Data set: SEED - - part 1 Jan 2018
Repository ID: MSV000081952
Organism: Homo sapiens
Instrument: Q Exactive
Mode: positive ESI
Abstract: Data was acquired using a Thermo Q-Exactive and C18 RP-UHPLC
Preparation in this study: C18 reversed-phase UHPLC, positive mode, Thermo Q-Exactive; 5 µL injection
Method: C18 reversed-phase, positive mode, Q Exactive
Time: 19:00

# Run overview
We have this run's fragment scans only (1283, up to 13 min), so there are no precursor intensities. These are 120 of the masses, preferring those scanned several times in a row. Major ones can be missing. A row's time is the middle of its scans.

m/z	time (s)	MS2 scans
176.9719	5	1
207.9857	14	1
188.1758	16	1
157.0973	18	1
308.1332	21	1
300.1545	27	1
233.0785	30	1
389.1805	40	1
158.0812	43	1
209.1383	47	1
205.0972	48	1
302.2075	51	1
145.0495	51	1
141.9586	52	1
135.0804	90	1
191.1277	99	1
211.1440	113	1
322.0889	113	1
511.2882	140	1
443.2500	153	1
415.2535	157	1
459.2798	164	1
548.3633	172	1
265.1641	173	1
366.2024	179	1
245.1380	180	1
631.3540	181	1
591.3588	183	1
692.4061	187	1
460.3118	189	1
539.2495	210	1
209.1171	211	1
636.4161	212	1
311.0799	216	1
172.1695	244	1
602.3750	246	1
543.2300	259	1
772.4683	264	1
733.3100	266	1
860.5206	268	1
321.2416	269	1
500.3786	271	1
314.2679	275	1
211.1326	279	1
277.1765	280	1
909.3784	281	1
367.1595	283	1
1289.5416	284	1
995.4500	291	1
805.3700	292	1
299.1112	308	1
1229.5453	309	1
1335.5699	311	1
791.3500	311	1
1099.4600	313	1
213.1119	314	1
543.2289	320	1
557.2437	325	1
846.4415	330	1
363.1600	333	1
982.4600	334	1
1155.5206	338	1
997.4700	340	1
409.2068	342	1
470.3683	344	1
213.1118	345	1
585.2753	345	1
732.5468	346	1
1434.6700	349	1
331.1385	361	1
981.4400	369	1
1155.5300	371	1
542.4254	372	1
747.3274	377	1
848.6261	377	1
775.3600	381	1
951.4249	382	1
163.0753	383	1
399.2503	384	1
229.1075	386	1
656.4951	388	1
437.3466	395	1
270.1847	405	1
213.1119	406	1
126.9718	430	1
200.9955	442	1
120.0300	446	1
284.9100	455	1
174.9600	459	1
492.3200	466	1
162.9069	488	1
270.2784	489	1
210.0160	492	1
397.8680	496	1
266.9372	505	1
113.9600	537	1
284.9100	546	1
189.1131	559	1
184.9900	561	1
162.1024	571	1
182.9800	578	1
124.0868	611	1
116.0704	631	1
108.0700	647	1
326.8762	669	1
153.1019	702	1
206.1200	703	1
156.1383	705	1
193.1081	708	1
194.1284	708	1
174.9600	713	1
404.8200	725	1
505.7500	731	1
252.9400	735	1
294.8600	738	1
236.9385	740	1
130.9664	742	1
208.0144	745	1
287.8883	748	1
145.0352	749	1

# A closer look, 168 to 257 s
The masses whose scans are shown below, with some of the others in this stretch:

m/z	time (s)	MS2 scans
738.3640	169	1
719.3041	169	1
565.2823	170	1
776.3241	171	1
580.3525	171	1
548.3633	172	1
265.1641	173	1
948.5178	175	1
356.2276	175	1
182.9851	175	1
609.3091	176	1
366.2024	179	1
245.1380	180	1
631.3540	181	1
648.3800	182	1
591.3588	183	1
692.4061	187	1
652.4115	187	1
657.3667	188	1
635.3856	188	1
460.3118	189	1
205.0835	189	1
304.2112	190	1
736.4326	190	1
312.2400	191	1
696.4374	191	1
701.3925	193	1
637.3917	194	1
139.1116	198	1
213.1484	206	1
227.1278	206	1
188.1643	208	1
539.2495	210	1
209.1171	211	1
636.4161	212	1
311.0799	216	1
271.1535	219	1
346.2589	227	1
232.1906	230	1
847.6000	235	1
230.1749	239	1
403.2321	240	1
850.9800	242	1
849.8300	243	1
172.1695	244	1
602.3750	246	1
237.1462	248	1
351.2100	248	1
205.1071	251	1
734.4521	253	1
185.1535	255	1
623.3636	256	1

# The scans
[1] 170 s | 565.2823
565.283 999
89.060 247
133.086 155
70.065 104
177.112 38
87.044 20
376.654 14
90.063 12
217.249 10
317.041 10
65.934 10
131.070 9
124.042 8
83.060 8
Low-mass fragments fit 133.086 C6H13O3+, 89.060 C4H9O2+, 87.044 C4H7O2+, 70.065 C4H8N+. Commonly read as 133.086 (polyethylene glycol unit), 89.060 (polyethylene glycol unit), 70.065 (proline immonium), though other structures fit. No formula scored well. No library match.

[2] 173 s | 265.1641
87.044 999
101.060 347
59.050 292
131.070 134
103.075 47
Tentatively 18-Crown-6, C1COCCOCCOCCOCCOCCO1 (C12H24O6, [M+H]+). Confidence 0.51.
Annotated peaks:
- 59.050 C3H7O+
- 87.044 C4H7O2+
- 101.060 C5H9O2+
- 103.075 C5H11O2+
- 131.070 C6H11O3+
Possible structures for C12H24O6 [M+H]+ (probability):
- 18-Crown-6, C1COCCOCCOCCOCCOCCO1 (0.51)
- 2-[2-[2-(2-ethoxyethoxy)ethoxy]ethoxy]ethyl acetate, CCOCCOCCOCCOCCOC(C)=O (in silico) (0.05)
- other (0.44)

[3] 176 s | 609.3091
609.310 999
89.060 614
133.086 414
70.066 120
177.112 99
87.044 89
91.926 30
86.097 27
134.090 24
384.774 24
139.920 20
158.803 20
Low-mass fragments fit 133.086 C6H13O3+, 89.060 C4H9O2+, 87.044 C4H7O2+, 70.066 C4H8N+. Commonly read as 133.086 (polyethylene glycol unit), 89.060 (polyethylene glycol unit), 70.066 (proline immonium), though other structures fit. No formula scored well. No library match.

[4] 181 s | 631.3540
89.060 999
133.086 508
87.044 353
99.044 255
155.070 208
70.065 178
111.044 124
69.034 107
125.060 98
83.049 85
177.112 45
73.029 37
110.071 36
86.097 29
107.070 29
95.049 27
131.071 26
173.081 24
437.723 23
Low-mass fragments fit 155.070 C8H11O3+, 133.086 C6H13O3+, 125.060 C7H9O2+, 111.044 C6H7O2+, 99.044 C5H7O2+, 89.060 C4H9O2+, 87.044 C4H7O2+, 83.049 C5H7O+, 70.065 C4H8N+, 69.034 C4H5O+. Commonly read as 133.086 (polyethylene glycol unit), 89.060 (polyethylene glycol unit), 70.065 (proline immonium), though other structures fit. No formula scored well. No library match.

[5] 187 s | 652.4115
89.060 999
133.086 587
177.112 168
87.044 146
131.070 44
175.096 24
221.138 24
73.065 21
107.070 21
[M+NH4]+ of C28H58O15. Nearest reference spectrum HO-PEG14-OH, OCCOCCOCCOCCOCCOCCOCCOCCOCCOCCOCCOCCOCCOCCO; the fit is partial, so an isomer is as likely.
Annotated peaks:
- 73.065 C4H9O+
- 87.044 C4H7O2+
- 89.060 C4H9O2+
- 131.070 C6H11O3+
- 133.086 C6H13O3+
- 175.096 C8H15O4+
- 177.112 C8H17O4+
- 221.138 C10H21O5+

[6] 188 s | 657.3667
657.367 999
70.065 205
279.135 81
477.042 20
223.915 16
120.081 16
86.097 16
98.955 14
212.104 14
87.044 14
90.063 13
Elutes with scan 5, and the two masses fit one molecule, C28H58O15, as [M+NH4]+ there and [M+Na]+ here. From this scan alone: Low-mass fragments fit 120.081 C8H10N+, 87.044 C4H7O2+, 86.097 C5H12N+, 70.065 C4H8N+. Commonly read as 70.065 (proline immonium), though other structures fit. No formula scored well. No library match.

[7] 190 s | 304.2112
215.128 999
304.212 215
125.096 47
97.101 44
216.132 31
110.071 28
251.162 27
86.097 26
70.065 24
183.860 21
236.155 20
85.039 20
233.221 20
C15H30NO5+; most likely C15H30NO5 as [M]+. No structure assigned. Confidence 0.78.
Annotated peaks:
- 97.101 C7H13+
- 125.096 C8H13O+
- 215.128 C11H19O4+ (C4H11NO lost)
- 304.212 C15H30NO5+ precursor
Possible structures for C15H30NO5 [M]+ (probability):
- C[N+](C)(CCO)CCOC(=O)CCCCCCCC(=O)O (in silico) (0.18)
- other (0.82)

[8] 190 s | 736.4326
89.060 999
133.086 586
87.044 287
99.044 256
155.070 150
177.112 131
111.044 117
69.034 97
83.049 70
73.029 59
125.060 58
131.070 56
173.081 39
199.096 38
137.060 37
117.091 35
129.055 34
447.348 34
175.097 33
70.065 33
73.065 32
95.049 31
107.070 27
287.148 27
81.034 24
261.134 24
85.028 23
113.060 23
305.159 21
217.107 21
C32H66NO17+; most likely C32H62O17 as [M+NH4]+. No structure assigned. Confidence 0.88.
Annotated peaks:
- 69.034 C4H5O+
- 73.029 C3H5O2+
- 83.049 C5H7O+
- 87.044 C4H7O2+
- 89.060 C4H9O2+
- 99.044 C5H7O2+
- 111.044 C6H7O2+
- 125.060 C7H9O2+
- 131.070 C6H11O3+
- 133.086 C6H13O3+
- 155.070 C8H11O3+
- 177.112 C8H17O4+
Possible structures for C32H62O17 [M+NH4]+ (probability):
- OCCOCCOCCOCCOCCOCCOCCOC1COC2C(OCCOCCOCCOCCOCCOCCO)COC12 (in silico) (0.12)
- other (0.88)

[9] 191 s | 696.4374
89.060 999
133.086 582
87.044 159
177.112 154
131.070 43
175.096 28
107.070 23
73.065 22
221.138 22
[M+NH4]+ of C30H62O16, probably HO-PEG15-OH, OCCOCCOCCOCCOCCOCCOCCOCCOCCOCCOCCOCCOCCOCCOCCO. Confidence 0.89. Class: Organooxygen compounds.
Annotated peaks:
- 87.044 C4H7O2+
- 89.060 C4H9O2+ from *CCOCCO
- 131.070 C6H11O3+
- 133.086 C6H13O3+ from *CCOCCOCCO
- 177.112 C8H17O4+ from *CCOCCOCCOCCO
Possible structures for C30H62O16 [M+NH4]+ (probability):
- HO-PEG15-OH, OCCOCCOCCOCCOCCOCCOCCOCCOCCOCCOCCOCCOCCOCCOCCO (0.89)
- other (0.11)

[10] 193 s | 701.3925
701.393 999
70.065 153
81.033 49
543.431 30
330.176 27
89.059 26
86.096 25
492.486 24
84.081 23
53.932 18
Comes out with scan 9, and the two masses fit one molecule, C30H62O16, as [M+NH4]+ there and [M+Na]+ here. Without that clue: Low-mass fragments fit 89.059 C4H9O2+, 86.096 C5H12N+, 84.081 C5H10N+, 81.033 C5H5O+, 70.065 C4H8N+. Commonly read as 89.059 (polyethylene glycol unit), 86.096 (leucine or isoleucine immonium), 84.081 (lysine or pipecolate immonium), though other structures fit. No formula scored well. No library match.

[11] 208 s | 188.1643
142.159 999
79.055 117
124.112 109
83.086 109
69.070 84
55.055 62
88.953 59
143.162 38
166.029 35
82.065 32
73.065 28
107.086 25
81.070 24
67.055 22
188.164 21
Tentatively 2-Aminodecanoic acid, CCCCCCCCC(N)C(=O)O (C10H21NO2, [M+H]+). Confidence 0.64. Class: Carboxylic acids and derivatives.
Annotated peaks:
- 55.055 C4H7+
- 69.070 C5H9+
- 79.055 C6H7+
- 83.086 C6H11+
- 124.112 C8H14N+
- 142.159 C9H20N+ (CH2O2 lost)
- 188.164 C10H22NO2+ precursor
Possible structures for C10H21NO2 [M+H]+ (probability):
- 2-Aminodecanoic acid, CCCCCCCCC(N)C(=O)O (0.64)
- 2-amino-8-methylnonanoic acid, CC(C)CCCCCC(N)C(=O)O (0.03)
- other (0.33)

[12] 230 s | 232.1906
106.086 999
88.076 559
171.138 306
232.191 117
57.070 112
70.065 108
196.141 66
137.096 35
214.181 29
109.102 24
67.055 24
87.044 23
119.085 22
[M+H]+ of C12H25NO3, probably N,N-bis(2-hydroxyethyl)octanamide, CCCCCCCC(=O)N(CCO)CCO. Confidence 0.77. Class: Fatty Acyls.
Annotated peaks:
- 57.070 C4H9+ from *CCCC
- 70.065 C4H8N+
- 88.076 C4H10NO+
- 106.086 C4H12NO2+ from *N(CCO)CCO
- 171.138 C10H19O2+ (C2H7NO lost)
- 232.191 C12H26NO3+ precursor
Possible structures for C12H25NO3 [M+H]+ (probability):
- N,N-bis(2-hydroxyethyl)octanamide, CCCCCCCC(=O)N(CCO)CCO (0.77)
- other (0.23)

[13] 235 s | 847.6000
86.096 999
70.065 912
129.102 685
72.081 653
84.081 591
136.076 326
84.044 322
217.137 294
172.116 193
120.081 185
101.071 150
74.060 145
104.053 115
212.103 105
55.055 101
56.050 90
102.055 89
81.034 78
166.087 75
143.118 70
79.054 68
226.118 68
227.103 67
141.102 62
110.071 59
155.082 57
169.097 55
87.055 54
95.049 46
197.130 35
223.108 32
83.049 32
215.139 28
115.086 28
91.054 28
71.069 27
Low-mass fragments fit 169.097 C8H13N2O2+, 166.087 C9H12NO2+, 155.082 C7H11N2O2+, 143.118 C7H15N2O+, 141.102 C7H13N2O+, 136.076 C8H10NO+, 129.102 C6H13N2O+, 120.081 C8H10N+, 110.071 C5H8N3+, 102.055 C4H8NO2+, 101.071 C4H9N2O+, 87.055 C3H7N2O+, 86.096 C5H12N+, 84.081 C5H10N+, 84.044 C4H6NO+, 81.034 C5H5O+, 79.054 C6H7+, 74.060 C3H8NO+, 72.081 C4H10N+, 70.065 C4H8N+, 56.050 C3H6N+, 55.055 C4H7+. Commonly read as 136.076 (tyrosine immonium), 120.081 (phenylalanine immonium), 86.096 (leucine or isoleucine immonium), though other structures fit. No formula scored well. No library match.

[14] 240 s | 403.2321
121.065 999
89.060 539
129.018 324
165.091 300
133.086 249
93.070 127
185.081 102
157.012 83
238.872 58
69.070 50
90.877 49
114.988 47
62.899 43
[M+H]+ of C20H34O8, probably OCCOCCOCCOCCOCCOCCOCCOc1ccccc1. Confidence 0.71. Class: Phenol ethers.
Annotated peaks:
- 69.070 C5H9+
- 89.060 C4H9O2+ from *CCOCCO
- 93.070 C7H9+
- 121.065 C8H9O+ from *CCOc1ccccc1
- 129.018 C5H5O4+
- 133.086 C6H13O3+ from *CCOCCOCCO
- 157.012 C6H5O5+
- 165.091 C10H13O2+ from *CCOCCOc1ccccc1
- 185.081 C9H13O4+
Possible structures for C20H34O8 [M+H]+ (probability):
- OCCOCCOCCOCCOCCOCCOCCOc1ccccc1 (0.71)
- other (0.29)

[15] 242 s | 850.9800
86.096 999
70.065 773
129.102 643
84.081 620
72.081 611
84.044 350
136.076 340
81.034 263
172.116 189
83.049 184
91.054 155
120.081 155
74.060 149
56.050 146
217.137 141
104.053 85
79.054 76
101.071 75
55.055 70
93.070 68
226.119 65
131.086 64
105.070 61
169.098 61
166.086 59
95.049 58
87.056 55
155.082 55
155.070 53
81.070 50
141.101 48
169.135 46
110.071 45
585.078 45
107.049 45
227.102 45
Low-mass fragments fit 155.082 C7H11N2O2+, 155.070 C8H11O3+, 136.076 C8H10NO+, 131.086 C10H11+, 129.102 C6H13N2O+, 120.081 C8H10N+, 105.070 C8H9+, 101.071 C4H9N2O+, 95.049 C6H7O+, 93.070 C7H9+, 91.054 C7H7+, 87.056 C3H7N2O+, 86.096 C5H12N+, 84.081 C5H10N+, 84.044 C4H6NO+, 83.049 C5H7O+, 81.034 C5H5O+, 79.054 C6H7+, 74.060 C3H8NO+, 72.081 C4H10N+, 70.065 C4H8N+, 56.050 C3H6N+, 55.055 C4H7+. Commonly read as 136.076 (tyrosine immonium), 120.081 (phenylalanine immonium), 91.054 (benzyl or tropylium), though other structures fit. No formula scored well. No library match.

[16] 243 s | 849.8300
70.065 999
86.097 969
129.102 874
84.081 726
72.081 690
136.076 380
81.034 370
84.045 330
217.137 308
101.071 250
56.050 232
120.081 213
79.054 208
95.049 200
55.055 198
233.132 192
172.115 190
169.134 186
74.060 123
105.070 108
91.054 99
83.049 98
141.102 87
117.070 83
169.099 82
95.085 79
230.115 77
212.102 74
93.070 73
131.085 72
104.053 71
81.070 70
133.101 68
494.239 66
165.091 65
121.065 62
Low-mass fragments fit 169.134 C9H17N2O+, 136.076 C8H10NO+, 133.101 C10H13+, 131.085 C10H11+, 129.102 C6H13N2O+, 121.065 C8H9O+, 120.081 C8H10N+, 117.070 C9H9+, 105.070 C8H9+, 101.071 C4H9N2O+, 95.085 C7H11+, 95.049 C6H7O+, 93.070 C7H9+, 91.054 C7H7+, 86.097 C5H12N+, 84.081 C5H10N+, 84.045 C4H6NO+, 83.049 C5H7O+, 81.070 C6H9+, 81.034 C5H5O+, 79.054 C6H7+, 74.060 C3H8NO+, 72.081 C4H10N+, 70.065 C4H8N+, 56.050 C3H6N+, 55.055 C4H7+. Commonly read as 136.076 (tyrosine immonium), 120.081 (phenylalanine immonium), 86.097 (leucine or isoleucine immonium), though other structures fit. No formula scored well. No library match.

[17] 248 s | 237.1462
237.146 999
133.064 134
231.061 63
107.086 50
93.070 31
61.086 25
Ion formula C12H22NaO3+; adduct and structure open. Another ion of the same compound would help confirm this.

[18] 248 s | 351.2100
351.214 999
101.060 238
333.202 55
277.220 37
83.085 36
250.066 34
Low-mass fragments fit 101.060 C5H9O2+, 83.085 C6H11+. Ranked ion formulas (unconfirmed): C19H31N2O2S+, score 0.16. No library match.

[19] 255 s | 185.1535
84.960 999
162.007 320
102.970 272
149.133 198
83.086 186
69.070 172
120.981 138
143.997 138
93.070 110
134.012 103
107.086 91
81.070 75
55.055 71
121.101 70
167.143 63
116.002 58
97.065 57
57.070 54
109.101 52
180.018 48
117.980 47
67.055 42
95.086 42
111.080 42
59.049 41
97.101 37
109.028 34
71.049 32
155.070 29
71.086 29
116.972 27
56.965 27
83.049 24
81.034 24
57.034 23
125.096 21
Best ion formula, uncertain: C11H21O2+. The call may need more than this one scan. Some main peaks are unassigned, so the spectrum may be mixed.

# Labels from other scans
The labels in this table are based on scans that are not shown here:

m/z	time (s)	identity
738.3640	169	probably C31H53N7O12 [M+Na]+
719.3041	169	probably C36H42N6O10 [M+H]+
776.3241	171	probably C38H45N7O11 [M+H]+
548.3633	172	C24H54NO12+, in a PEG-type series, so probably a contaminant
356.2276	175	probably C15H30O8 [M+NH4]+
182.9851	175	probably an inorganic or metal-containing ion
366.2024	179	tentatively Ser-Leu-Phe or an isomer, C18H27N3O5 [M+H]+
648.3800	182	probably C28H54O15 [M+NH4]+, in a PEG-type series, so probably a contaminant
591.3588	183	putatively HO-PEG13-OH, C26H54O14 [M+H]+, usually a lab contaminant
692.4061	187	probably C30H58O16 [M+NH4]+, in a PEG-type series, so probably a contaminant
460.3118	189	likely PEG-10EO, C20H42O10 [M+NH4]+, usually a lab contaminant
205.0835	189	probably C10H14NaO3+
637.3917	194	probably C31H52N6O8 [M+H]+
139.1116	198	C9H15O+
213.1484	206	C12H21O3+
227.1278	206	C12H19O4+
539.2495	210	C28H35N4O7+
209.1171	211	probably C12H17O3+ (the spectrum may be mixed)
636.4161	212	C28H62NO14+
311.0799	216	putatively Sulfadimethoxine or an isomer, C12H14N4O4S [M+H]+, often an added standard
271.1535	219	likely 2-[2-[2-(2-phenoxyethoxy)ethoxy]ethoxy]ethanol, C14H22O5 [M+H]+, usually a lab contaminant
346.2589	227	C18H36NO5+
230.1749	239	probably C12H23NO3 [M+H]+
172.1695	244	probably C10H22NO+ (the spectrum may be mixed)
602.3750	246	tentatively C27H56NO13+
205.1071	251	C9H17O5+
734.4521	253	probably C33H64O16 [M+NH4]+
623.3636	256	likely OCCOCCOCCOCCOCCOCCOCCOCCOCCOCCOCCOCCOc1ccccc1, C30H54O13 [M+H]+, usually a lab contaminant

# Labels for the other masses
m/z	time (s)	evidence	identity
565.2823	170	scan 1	not assigned
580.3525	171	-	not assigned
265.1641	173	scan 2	tentatively 18-Crown-6, C12H24O6 [M+H]+, usually a lab contaminant
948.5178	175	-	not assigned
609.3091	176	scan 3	not assigned
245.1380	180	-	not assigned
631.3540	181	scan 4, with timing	probably [M+H]+ of the molecule that gives 648.3800 (C28H54O15), in a PEG-type series, so probably a contaminant
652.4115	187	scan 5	tentatively HO-PEG14-OH or an isomer, C28H58O15 [M+NH4]+, usually a lab contaminant
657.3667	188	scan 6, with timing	probably [M+Na]+ of the molecule that gives 652.4115 (tentatively HO-PEG14-OH or an isomer), usually a lab contaminant
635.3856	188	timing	probably [M+H]+ of the molecule that gives 652.4115 (tentatively HO-PEG14-OH or an isomer), usually a lab contaminant
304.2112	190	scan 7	probably C15H30NO5 [M]+
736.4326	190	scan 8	probably C32H62O17 [M+NH4]+, in a PEG-type series, so probably a contaminant
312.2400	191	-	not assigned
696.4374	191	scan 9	likely HO-PEG15-OH, C30H62O16 [M+NH4]+, usually a lab contaminant
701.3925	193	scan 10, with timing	probably [M+Na]+ of the molecule that gives 696.4374 (likely HO-PEG15-OH), usually a lab contaminant
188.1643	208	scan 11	tentatively 2-Aminodecanoic acid, C10H21NO2 [M+H]+
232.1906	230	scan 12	likely N,N-bis(2-hydroxyethyl)octanamide, C12H25NO3 [M+H]+, usually a lab contaminant
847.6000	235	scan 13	not assigned
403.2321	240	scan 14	likely OCCOCCOCCOCCOCCOCCOCCOc1ccccc1, C20H34O8 [M+H]+, usually a lab contaminant
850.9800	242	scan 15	not assigned
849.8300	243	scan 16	not assigned
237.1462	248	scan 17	probably C12H22NaO3+
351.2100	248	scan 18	not assigned
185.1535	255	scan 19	tentatively C11H21O2+ (the spectrum may be mixed)

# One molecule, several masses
- At 182 s, 2 masses probably come from one molecule, C28H54O15, in a PEG-type series, so probably a contaminant: 648.3800 [M+NH4]+ and 631.3540 [M+H]+.
- At 187 s, 3 masses probably come from one molecule, tentatively HO-PEG14-OH or an isomer (C28H58O15), usually a lab contaminant: 652.4115 [M+NH4]+, 635.3856 [M+H]+ and 657.3667 [M+Na]+.
- At 191 s, 2 masses probably come from one molecule, likely HO-PEG15-OH (C30H62O16), usually a lab contaminant: 696.4374 [M+NH4]+ and 701.3925 [M+Na]+.